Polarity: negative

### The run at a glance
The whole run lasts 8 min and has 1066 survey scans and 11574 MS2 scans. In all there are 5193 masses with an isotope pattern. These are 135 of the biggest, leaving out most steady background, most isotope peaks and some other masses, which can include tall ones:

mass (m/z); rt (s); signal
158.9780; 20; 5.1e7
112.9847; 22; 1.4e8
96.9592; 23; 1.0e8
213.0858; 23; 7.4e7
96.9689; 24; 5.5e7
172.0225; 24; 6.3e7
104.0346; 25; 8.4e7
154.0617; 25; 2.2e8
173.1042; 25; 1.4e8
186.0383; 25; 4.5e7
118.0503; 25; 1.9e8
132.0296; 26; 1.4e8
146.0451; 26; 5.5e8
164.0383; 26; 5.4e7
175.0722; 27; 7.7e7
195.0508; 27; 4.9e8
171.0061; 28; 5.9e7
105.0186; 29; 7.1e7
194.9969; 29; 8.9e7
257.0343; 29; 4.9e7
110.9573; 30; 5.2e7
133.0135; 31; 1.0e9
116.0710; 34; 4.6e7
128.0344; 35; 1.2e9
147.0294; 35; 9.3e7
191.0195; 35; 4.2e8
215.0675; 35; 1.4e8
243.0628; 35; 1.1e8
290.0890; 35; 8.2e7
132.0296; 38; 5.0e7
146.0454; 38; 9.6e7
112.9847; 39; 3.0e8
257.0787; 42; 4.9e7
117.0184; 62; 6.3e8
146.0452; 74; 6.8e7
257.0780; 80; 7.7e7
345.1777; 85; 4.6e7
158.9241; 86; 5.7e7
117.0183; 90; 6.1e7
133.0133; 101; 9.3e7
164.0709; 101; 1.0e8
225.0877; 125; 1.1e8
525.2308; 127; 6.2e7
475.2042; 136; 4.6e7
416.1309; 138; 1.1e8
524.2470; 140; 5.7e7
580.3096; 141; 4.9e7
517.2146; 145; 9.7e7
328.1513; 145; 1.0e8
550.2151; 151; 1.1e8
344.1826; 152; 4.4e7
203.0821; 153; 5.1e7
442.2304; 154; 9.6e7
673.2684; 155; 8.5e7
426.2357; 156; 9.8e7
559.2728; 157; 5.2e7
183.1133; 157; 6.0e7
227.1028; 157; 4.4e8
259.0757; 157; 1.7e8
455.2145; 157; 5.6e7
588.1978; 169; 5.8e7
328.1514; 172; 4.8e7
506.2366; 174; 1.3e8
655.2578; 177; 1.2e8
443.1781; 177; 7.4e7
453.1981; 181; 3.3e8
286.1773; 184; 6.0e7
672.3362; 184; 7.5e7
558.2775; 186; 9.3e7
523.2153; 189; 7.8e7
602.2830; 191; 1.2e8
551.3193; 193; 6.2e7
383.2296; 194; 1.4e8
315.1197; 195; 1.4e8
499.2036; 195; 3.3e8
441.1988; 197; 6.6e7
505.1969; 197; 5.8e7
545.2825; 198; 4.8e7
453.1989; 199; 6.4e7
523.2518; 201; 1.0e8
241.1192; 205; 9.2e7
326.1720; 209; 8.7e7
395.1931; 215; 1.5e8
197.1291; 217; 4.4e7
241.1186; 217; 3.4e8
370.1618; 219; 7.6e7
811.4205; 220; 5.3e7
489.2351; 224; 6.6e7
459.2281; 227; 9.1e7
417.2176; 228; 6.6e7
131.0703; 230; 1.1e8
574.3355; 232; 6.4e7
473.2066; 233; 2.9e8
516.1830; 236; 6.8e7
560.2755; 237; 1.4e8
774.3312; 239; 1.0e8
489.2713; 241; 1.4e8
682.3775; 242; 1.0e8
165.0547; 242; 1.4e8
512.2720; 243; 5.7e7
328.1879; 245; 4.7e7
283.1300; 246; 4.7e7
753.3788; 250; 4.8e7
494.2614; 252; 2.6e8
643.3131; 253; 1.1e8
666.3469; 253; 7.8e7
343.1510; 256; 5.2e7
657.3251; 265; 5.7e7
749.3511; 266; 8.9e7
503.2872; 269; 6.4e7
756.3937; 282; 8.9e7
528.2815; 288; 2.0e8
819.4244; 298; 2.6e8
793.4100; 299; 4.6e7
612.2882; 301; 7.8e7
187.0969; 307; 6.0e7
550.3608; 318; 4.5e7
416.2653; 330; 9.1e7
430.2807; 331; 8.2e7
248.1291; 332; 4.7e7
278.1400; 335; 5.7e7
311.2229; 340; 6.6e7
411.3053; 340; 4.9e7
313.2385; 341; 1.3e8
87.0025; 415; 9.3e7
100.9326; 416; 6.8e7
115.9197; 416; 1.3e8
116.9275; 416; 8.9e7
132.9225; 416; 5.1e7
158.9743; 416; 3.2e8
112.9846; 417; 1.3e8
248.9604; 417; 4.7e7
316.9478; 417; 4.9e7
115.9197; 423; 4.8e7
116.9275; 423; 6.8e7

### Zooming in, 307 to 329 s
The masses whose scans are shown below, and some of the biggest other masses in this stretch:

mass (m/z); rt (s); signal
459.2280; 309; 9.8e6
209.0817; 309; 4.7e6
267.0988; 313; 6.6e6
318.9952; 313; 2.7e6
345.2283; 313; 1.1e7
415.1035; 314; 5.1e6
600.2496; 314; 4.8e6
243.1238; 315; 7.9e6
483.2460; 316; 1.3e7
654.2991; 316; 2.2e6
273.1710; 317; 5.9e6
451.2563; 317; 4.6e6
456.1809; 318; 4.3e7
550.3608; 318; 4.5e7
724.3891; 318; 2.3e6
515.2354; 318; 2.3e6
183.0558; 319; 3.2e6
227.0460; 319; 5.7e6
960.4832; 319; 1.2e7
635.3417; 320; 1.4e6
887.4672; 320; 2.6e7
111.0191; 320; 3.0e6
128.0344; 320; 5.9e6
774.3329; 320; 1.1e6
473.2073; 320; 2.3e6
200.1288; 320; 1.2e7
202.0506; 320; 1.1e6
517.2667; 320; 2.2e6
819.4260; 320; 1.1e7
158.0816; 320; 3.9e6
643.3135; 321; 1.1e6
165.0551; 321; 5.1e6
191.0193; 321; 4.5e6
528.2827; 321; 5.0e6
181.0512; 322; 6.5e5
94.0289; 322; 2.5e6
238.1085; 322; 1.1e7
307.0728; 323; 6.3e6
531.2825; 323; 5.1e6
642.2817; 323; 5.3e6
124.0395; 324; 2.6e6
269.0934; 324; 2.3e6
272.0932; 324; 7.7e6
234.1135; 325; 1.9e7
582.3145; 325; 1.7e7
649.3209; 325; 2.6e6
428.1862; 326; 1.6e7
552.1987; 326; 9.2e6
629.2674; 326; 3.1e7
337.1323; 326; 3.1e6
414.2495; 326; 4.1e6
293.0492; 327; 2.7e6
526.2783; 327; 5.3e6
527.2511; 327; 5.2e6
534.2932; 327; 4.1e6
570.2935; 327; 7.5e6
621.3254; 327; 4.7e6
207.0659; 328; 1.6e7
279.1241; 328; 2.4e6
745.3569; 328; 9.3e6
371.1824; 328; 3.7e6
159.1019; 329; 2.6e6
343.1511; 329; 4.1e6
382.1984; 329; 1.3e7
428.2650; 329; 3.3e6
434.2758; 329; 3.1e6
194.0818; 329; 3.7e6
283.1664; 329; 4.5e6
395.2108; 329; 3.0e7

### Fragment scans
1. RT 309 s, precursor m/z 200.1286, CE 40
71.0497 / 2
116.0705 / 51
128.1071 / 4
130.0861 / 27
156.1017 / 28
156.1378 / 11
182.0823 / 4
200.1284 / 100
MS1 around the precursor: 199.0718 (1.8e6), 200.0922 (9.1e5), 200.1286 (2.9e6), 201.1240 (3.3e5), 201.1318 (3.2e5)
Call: Likely formula C10H19NO3 ([M-H]-, ion C10H18NO3-). Confidence 0.97. Class: Carboxylic acids and derivatives.
Assigned peaks:
m/z 200.1284 precursor
m/z 156.1378 C9H18NO-
m/z 156.1017 C8H14NO2-
m/z 130.0861 C6H12NO2-
m/z 128.1071 C7H14NO-
m/z 116.0705 C5H10NO2-
m/z 71.0497 C4H7O-
Candidates for C10H19NO3 [M-H]-, with the chance of each:
0.19 C4:0 N-Acyl Leucine, CCCC(=O)NC(CC(C)C)C(=O)O
0.04 N-butyryl-isoleucine, CCCC(=O)NC(C(=O)O)C(C)CC
0.77 other

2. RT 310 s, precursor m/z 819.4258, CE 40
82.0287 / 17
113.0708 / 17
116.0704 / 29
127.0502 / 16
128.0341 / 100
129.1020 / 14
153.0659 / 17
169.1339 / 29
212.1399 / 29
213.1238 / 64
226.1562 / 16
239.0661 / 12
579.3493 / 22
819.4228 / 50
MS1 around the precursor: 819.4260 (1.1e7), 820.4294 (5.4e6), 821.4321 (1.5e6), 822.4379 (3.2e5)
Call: Likely formula C38H60N8O12 ([M-H]-, ion C38H59N8O12-). Confidence 0.74.
Assigned peaks:
m/z 819.4228 precursor
m/z 213.1238 C10H17N2O3-
m/z 169.1339 C9H17N2O-
m/z 153.0659 C7H9N2O2-
m/z 129.1020 C6H13N2O-
m/z 128.0341 C5H6NO3-
m/z 127.0502 C5H7N2O2-
m/z 116.0704 C5H10NO2-
m/z 113.0708 C5H9N2O-
m/z 82.0287 C4H4NO-

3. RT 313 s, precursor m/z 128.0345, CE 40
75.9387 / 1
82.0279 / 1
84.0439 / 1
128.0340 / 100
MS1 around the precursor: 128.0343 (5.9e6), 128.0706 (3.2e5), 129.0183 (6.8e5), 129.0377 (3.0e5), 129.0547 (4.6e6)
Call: Best ion formula, uncertain: C5H6NO3-. Possibly formed in the source. Confidence 0.78.
Assigned peaks:
m/z 128.0340 precursor
m/z 84.0439 C4H6NO-
m/z 82.0279 C4H4NO-

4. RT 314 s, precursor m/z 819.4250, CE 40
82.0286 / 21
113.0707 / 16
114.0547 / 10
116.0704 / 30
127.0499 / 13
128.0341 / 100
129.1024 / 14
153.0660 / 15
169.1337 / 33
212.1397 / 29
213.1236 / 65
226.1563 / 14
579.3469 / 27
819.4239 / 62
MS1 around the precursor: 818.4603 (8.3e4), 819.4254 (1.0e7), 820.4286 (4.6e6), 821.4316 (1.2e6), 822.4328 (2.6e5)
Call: Likely formula C38H60N8O12 ([M-H]-, ion C38H59N8O12-). Confidence 0.74. Class: Polypeptides.
Assigned peaks:
m/z 819.4239 precursor
m/z 213.1236 C10H17N2O3-
m/z 212.1397 C10H18N3O2-
m/z 169.1337 C9H17N2O-
m/z 153.0660 C7H9N2O2-
m/z 129.1024 C6H13N2O-
m/z 128.0341 C5H6NO3-
m/z 127.0499 C5H7N2O2-
m/z 116.0704 C5H10NO2-
m/z 114.0547 C5H8NO2-
m/z 113.0707 C5H9N2O-
m/z 82.0286 C4H4NO-

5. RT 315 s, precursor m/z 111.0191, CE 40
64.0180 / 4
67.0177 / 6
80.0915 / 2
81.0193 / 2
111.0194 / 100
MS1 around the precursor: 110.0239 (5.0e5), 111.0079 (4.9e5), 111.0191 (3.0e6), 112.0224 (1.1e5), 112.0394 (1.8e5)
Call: Best ion formula, uncertain: C4H3N2O2-.

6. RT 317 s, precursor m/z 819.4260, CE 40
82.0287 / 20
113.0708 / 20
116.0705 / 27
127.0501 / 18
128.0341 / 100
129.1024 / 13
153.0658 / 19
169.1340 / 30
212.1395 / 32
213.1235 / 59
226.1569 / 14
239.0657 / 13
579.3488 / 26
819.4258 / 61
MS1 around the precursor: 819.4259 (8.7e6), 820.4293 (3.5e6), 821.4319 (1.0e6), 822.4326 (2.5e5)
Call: Likely formula C38H60N8O12 ([M-H]-, ion C38H59N8O12-). Confidence 0.74. Class: Polypeptides.
Assigned peaks:
m/z 819.4258 precursor
m/z 226.1569 C16H20N-
m/z 213.1235 C10H17N2O3-
m/z 212.1395 C10H18N3O2-
m/z 169.1340 C9H17N2O-
m/z 153.0658 C7H9N2O2-
m/z 129.1024 C6H13N2O-
m/z 128.0341 C5H6NO3-
m/z 127.0501 C5H7N2O2-
m/z 116.0705 C5H10NO2-
m/z 113.0708 C5H9N2O-
m/z 82.0287 C4H4NO-

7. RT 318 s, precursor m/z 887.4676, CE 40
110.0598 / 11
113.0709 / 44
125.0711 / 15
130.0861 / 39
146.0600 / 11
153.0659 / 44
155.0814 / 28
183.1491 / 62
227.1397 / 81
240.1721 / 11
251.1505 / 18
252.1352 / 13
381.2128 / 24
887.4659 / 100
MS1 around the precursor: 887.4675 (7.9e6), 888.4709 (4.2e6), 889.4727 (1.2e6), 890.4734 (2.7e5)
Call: Tentatively CCC(C)C(NC(=O)C1CCCN1C(=O)CNC(=O)C1CCCN1C(=O)C(Cc1ccccc1)NC(=O)C1CCCN1C(=O)C(Cc1ccc(O)cc1)NC(=O)C(N)C(C)C)C(=O)O or a related isomer (C46H64N8O10, [M-H]-). Confidence 0.52.
Assigned peaks:
m/z 887.4659 precursor
m/z 240.1721 C17H22N-
m/z 227.1397 C11H19N2O3-
m/z 183.1491 C10H19N2O-
m/z 155.0814 C7H11N2O2-
m/z 153.0659 C7H9N2O2-
m/z 146.0600 C9H8NO-
m/z 130.0861 C6H12NO2-
m/z 125.0711 C6H9N2O-
m/z 113.0709 C5H9N2O-
m/z 110.0598 C6H8NO-
Candidates for C46H64N8O10 [M-H]-, with the chance of each:
0.32 CCC(C)C(NC(=O)C1CCCN1C(=O)CNC(=O)C1CCCN1C(=O)C(Cc1ccccc1)NC(=O)C1CCCN1C(=O)C(Cc1ccc(O)cc1)NC(=O)C(N)C(C)C)C(=O)O
0.03 CC(C)CC(NC(=O)C1CCCN1C(=O)CNC(=O)C1CCCN1C(=O)C(Cc1ccccc1)NC(=O)C1CCCN1C(=O)C(Cc1ccc(O)cc1)NC(=O)C(N)C(C)C)C(=O)O (in silico)
0.65 other

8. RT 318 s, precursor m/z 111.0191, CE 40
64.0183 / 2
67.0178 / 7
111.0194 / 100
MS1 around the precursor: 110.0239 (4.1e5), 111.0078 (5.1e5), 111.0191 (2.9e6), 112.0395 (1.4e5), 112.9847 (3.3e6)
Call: Ion formula C4H3N2O2-; adduct and structure open.

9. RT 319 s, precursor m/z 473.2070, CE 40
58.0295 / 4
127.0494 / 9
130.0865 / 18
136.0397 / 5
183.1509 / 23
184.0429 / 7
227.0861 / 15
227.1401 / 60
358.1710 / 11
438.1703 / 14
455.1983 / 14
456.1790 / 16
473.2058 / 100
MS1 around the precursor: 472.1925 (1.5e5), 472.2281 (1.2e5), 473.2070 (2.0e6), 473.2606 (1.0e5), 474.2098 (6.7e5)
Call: Probably not a sample metabolite as such: magnesium adduct ion, MgC18H33N4O9-. Confidence 0.51.

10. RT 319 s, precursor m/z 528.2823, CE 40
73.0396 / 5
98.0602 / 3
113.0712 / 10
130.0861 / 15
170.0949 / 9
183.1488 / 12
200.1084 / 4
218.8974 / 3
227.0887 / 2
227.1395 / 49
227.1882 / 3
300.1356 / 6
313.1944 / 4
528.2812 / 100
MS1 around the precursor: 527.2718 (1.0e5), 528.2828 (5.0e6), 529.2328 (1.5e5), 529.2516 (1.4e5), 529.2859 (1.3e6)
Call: Likely formula C27H39N5O6 ([M-H]-, ion C27H38N5O6-). Confidence 0.98. Class: Polypeptides.
Assigned peaks:
m/z 528.2812 precursor
m/z 313.1944 C24H25-
m/z 227.1395 C11H19N2O3-
m/z 183.1488 C10H19N2O-
m/z 170.0949 C12H12N-
m/z 130.0861 C6H12NO2-
m/z 113.0712 C5H9N2O-
m/z 98.0602 C5H8NO-
m/z 73.0396 C2H5N2O-
Candidates for C27H39N5O6 [M-H]-, with the chance of each:
0.16 CC(C)CC(NC(=O)C1CCCN1C(=O)C(Cc1ccccc1)NC(=O)C1CCCN1C(=O)CN)C(=O)O
0.08 CCC(C)C(NC(=O)C1CCCN1C(=O)C(Cc1ccccc1)NC(=O)C1CCCN1C(=O)CN)C(=O)O
0.76 other

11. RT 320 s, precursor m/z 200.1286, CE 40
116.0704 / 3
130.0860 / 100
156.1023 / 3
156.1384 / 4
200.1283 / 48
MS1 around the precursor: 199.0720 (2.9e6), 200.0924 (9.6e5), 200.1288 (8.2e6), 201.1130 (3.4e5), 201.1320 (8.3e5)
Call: Likely formula C10H19NO3 ([M-H]-, ion C10H18NO3-). Confidence 0.96. Class: Carboxylic acids and derivatives.
Assigned peaks:
m/z 200.1283 precursor
m/z 156.1384 C9H18NO-
m/z 130.0860 C6H12NO2-
Candidates for C10H19NO3 [M-H]-, with the chance of each:
0.19 C4:0 N-Acyl Leucine, CCCC(=O)NC(CC(C)C)C(=O)O
0.04 N-butyryl-isoleucine, CCCC(=O)NC(C(=O)O)C(C)CC
0.77 other

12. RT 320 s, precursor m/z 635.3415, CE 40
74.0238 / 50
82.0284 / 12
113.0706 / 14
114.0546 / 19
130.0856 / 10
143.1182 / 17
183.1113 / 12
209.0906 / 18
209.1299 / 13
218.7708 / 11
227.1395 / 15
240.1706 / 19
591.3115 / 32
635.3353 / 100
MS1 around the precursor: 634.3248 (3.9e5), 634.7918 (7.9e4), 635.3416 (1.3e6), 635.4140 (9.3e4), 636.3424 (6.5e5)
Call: Small ions: 74.0238 C2H4NO2-.

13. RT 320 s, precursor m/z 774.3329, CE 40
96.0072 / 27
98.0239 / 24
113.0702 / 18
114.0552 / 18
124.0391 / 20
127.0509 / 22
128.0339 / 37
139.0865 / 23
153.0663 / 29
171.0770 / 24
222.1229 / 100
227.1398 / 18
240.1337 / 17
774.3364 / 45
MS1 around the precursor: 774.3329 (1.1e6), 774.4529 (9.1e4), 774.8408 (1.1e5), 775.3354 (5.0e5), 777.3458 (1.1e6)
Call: Small ions: 128.0339 C5H6NO3-, 114.0552 C5H8NO2-, 98.0239 C4H4NO2-.

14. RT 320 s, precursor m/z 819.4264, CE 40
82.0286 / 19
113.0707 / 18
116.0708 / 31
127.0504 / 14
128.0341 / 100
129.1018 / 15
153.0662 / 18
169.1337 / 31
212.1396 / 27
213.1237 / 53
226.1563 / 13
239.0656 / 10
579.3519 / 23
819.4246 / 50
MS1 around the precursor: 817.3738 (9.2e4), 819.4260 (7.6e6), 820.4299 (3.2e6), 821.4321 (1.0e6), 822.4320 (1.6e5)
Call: Likely formula C38H60N8O12 ([M-H]-, ion C38H59N8O12-). Confidence 0.74.
Assigned peaks:
m/z 819.4246 precursor
m/z 213.1237 C10H17N2O3-
m/z 212.1396 C10H18N3O2-
m/z 169.1337 C9H17N2O-
m/z 153.0662 C7H9N2O2-
m/z 129.1018 C6H13N2O-
m/z 128.0341 C5H6NO3-
m/z 127.0504 C5H7N2O2-
m/z 116.0708 C5H10NO2-
m/z 113.0707 C5H9N2O-
m/z 82.0286 C4H4NO-

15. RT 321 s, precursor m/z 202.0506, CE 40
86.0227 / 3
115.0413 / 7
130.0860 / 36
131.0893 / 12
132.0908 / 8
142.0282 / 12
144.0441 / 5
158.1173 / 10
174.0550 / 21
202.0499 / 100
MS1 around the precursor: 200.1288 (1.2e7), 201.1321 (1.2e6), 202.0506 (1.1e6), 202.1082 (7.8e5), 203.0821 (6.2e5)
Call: Best ion formula, uncertain: C11H8NO3-.

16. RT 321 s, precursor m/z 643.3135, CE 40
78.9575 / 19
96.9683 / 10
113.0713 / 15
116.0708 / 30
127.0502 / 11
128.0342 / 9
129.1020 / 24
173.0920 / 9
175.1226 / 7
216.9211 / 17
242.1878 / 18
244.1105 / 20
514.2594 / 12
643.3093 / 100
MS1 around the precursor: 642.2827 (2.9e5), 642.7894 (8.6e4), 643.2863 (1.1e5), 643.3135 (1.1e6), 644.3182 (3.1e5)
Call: Small ions: 128.0342 C5H6NO3-, 116.0708 C5H10NO2-, 113.0713 C5H9N2O-.

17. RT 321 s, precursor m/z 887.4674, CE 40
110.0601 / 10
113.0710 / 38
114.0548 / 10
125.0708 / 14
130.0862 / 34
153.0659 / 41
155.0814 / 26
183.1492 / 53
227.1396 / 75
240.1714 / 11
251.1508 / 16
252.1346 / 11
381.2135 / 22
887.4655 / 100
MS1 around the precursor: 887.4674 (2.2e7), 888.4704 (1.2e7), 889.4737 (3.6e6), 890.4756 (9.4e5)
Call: Tentatively CCC(C)C(NC(=O)C1CCCN1C(=O)CNC(=O)C1CCCN1C(=O)C(Cc1ccccc1)NC(=O)C1CCCN1C(=O)C(Cc1ccc(O)cc1)NC(=O)C(N)C(C)C)C(=O)O or a related isomer (C46H64N8O10, [M-H]-). Confidence 0.52. Class: Carboxylic acids and derivatives.
Assigned peaks:
m/z 887.4655 precursor
m/z 227.1396 C11H19N2O3-
m/z 183.1492 C10H19N2O-
m/z 155.0814 C7H11N2O2-
m/z 153.0659 C7H9N2O2-
m/z 130.0862 C6H12NO2-
m/z 125.0708 C6H9N2O-
m/z 114.0548 C5H8NO2-
m/z 113.0710 C5H9N2O-
m/z 110.0601 C6H8NO-
Candidates for C46H64N8O10 [M-H]-, with the chance of each:
0.32 CCC(C)C(NC(=O)C1CCCN1C(=O)CNC(=O)C1CCCN1C(=O)C(Cc1ccccc1)NC(=O)C1CCCN1C(=O)C(Cc1ccc(O)cc1)NC(=O)C(N)C(C)C)C(=O)O
0.03 CC(C)CC(NC(=O)C1CCCN1C(=O)CNC(=O)C1CCCN1C(=O)C(Cc1ccccc1)NC(=O)C1CCCN1C(=O)C(Cc1ccc(O)cc1)NC(=O)C(N)C(C)C)C(=O)O (in silico)
0.65 other

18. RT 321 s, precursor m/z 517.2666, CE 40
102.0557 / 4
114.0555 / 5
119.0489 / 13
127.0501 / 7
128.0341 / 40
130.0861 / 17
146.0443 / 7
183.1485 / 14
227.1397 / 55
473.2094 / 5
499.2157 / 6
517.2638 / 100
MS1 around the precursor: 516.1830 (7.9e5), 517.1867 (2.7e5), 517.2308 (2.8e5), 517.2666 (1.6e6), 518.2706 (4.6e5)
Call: Small ions: 128.0341 C5H6NO3-, 114.0555 C5H8NO2-, 102.0557 C4H8NO2-. Candidate ion formulas, none certain: C26H37N4O7-, score 0.09.

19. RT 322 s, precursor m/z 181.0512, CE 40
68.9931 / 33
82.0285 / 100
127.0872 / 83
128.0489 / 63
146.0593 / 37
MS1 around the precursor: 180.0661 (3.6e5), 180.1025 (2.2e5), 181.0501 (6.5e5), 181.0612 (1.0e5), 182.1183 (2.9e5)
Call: Best ion formula, uncertain: C9H9O4-. This ion alone may not settle the call.

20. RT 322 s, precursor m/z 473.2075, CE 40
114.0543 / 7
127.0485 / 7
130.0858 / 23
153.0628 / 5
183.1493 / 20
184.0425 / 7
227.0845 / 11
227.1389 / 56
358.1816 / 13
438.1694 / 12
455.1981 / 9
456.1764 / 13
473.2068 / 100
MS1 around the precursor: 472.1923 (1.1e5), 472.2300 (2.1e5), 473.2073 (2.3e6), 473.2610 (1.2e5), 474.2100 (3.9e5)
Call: Probably not a sample metabolite as such: magnesium adduct ion, MgC18H33N4O9-. Confidence 0.51.

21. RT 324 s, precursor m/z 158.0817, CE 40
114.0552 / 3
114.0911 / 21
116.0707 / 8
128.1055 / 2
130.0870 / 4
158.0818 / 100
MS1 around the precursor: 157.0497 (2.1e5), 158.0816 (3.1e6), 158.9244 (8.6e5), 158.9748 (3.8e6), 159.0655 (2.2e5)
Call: Ion formula C7H12NO3-; adduct and structure open. Confidence 1.00. Class: Carboxylic acids and derivatives.
Assigned peaks:
m/z 158.0818 precursor
m/z 130.0870 C6H12NO2-
m/z 116.0707 C5H10NO2-
m/z 114.0911 C6H12NO-
m/z 114.0552 C5H8NO2-

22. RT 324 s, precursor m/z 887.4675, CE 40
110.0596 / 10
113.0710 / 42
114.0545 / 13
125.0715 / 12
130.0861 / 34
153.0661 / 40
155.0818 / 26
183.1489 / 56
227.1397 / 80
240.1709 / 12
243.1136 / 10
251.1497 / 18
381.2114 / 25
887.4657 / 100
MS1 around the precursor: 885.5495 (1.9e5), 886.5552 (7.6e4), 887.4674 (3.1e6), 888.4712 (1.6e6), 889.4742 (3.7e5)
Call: Tentatively CCC(C)C(NC(=O)C1CCCN1C(=O)CNC(=O)C1CCCN1C(=O)C(Cc1ccccc1)NC(=O)C1CCCN1C(=O)C(Cc1ccc(O)cc1)NC(=O)C(N)C(C)C)C(=O)O or a related isomer (C46H64N8O10, [M-H]-). Confidence 0.52.
Assigned peaks:
m/z 887.4657 precursor
m/z 227.1397 C11H19N2O3-
m/z 183.1489 C10H19N2O-
m/z 155.0818 C7H11N2O2-
m/z 153.0661 C7H9N2O2-
m/z 130.0861 C6H12NO2-
m/z 125.0715 C6H9N2O-
m/z 114.0545 C5H8NO2-
m/z 113.0710 C5H9N2O-
m/z 110.0596 C6H8NO-
Candidates for C46H64N8O10 [M-H]-, with the chance of each:
0.32 CCC(C)C(NC(=O)C1CCCN1C(=O)CNC(=O)C1CCCN1C(=O)C(Cc1ccccc1)NC(=O)C1CCCN1C(=O)C(Cc1ccc(O)cc1)NC(=O)C(N)C(C)C)C(=O)O
0.03 CC(C)CC(NC(=O)C1CCCN1C(=O)CNC(=O)C1CCCN1C(=O)C(Cc1ccccc1)NC(=O)C1CCCN1C(=O)C(Cc1ccc(O)cc1)NC(=O)C(N)C(C)C)C(=O)O (in silico)
0.65 other

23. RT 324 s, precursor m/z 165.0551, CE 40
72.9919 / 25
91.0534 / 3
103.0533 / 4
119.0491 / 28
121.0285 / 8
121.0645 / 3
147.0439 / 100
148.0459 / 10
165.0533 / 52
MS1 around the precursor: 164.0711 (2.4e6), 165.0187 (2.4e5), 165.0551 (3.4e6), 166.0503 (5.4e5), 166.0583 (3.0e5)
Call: Putatively 3-phenyllactic acid (C9H10O3, [M-H]-): O=C(O)C(O)Cc1ccccc1 The spectrum does not separate it from Tropic acid (O=C(O)C(CO)c1ccccc1).
Assigned peaks:
m/z 165.0533 precursor
m/z 147.0439 C9H7O2-
m/z 119.0491 C8H7O-
m/z 103.0533 C8H7-
m/z 91.0534 C7H7-
m/z 72.9919 C2HO3-

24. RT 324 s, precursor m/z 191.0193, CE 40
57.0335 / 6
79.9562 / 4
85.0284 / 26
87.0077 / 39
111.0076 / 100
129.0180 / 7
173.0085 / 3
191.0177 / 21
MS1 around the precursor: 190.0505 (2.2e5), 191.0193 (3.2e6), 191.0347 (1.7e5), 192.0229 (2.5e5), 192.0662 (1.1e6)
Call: Putatively Citric acid (C6H8O7, [M-H]-): O=C(O)CC(O)(CC(=O)O)C(=O)O. (Organic acids and derivatives / Carboxylic acids and derivatives).
Assigned peaks:
m/z 191.0177 precursor
m/z 173.0085 C6H5O6-
m/z 129.0180 C5H5O4-
m/z 111.0076 C5H3O3-
m/z 87.0077 C3H3O3-
m/z 85.0284 C4H5O2-
m/z 57.0335 C3H5O-

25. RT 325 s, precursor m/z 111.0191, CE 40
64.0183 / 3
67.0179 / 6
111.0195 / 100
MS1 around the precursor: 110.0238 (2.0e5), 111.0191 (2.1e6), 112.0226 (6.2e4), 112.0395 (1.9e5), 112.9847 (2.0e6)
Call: Ion formula C4H3N2O2-; adduct and structure open.

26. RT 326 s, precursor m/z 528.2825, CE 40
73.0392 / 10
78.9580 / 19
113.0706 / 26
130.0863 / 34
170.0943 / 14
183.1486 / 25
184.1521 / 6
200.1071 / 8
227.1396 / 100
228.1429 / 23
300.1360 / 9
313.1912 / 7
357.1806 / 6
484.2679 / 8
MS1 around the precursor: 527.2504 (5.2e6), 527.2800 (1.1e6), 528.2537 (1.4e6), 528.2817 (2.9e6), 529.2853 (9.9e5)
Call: Small ions: 73.0392 C2H5N2O-.

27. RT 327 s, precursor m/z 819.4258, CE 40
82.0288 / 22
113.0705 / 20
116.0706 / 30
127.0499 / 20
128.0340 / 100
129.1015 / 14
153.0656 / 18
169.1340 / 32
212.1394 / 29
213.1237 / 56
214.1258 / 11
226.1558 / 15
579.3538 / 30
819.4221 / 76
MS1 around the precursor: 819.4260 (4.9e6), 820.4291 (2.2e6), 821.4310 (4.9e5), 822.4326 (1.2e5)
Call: Likely formula C38H60N8O12 ([M-H]-, ion C38H59N8O12-). Confidence 0.73. Class: Polypeptides.
Assigned peaks:
m/z 819.4221 precursor
m/z 213.1237 C10H17N2O3-
m/z 212.1394 C10H18N3O2-
m/z 169.1340 C9H17N2O-
m/z 153.0656 C7H9N2O2-
m/z 129.1015 C6H13N2O-
m/z 128.0340 C5H6NO3-
m/z 127.0499 C5H7N2O2-
m/z 116.0706 C5H10NO2-
m/z 113.0705 C5H9N2O-
m/z 82.0288 C4H4NO-

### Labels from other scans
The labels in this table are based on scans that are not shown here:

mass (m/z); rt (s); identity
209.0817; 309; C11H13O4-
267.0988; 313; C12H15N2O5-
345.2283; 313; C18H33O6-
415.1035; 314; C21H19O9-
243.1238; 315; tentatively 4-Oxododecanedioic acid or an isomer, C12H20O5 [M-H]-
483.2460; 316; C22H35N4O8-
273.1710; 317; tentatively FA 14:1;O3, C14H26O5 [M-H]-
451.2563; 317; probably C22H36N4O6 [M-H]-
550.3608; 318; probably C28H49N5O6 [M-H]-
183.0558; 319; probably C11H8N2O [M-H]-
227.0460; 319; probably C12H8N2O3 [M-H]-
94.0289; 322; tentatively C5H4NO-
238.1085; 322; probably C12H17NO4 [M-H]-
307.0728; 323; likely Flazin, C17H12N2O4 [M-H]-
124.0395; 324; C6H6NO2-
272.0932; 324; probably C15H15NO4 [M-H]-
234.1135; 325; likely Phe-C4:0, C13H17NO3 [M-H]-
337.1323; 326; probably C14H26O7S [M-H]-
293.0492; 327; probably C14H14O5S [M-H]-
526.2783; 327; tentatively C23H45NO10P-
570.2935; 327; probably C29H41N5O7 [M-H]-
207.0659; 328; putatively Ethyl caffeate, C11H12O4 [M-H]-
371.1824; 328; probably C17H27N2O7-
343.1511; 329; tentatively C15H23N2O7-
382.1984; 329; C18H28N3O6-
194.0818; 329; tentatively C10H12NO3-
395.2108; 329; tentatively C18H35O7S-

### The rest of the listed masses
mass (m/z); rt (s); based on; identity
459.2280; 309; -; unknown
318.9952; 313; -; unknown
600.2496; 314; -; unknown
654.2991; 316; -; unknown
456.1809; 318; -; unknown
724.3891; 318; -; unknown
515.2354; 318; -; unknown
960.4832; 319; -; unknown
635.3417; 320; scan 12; unknown
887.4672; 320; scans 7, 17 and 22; tentatively CCC(C)C(NC(=O)C1CCCN1C(=O)CNC(=O)C1CCCN1C(=O)C(Cc1ccccc1)NC(=O)C1CCCN1C(=O)C(Cc1ccc(O)cc1)NC(=O)C(N)C(C)C)C(=O)O or an isomer, C46H64N8O10 [M-H]-
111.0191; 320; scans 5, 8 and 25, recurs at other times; tentatively C4H3N2O2- (perhaps background, or a peak's tail)
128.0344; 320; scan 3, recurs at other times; tentatively C5H6NO3- (perhaps background, or a peak's tail)
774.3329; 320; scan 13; unknown
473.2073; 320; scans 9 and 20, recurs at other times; probably a magnesium adduct ion (perhaps background, or a peak's tail)
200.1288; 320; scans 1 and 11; probably C10H19NO3 [M-H]-
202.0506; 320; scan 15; tentatively C11H8NO3-
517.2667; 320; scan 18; unknown
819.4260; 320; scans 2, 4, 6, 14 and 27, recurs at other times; probably C38H60N8O12 [M-H]- (perhaps background, or a peak's tail)
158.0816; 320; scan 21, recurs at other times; C7H12NO3- (perhaps background, or a peak's tail)
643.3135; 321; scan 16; unknown
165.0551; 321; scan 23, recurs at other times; putatively 3-phenyllactic acid or an isomer, C9H10O3 [M-H]- (perhaps background, or a peak's tail)
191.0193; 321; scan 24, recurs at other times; putatively Citric acid, C6H8O7 [M-H]- (perhaps background, or a peak's tail)
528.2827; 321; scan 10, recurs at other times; probably C27H39N5O6 [M-H]- (perhaps background, or a peak's tail)
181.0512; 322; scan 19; tentatively C9H9O4-
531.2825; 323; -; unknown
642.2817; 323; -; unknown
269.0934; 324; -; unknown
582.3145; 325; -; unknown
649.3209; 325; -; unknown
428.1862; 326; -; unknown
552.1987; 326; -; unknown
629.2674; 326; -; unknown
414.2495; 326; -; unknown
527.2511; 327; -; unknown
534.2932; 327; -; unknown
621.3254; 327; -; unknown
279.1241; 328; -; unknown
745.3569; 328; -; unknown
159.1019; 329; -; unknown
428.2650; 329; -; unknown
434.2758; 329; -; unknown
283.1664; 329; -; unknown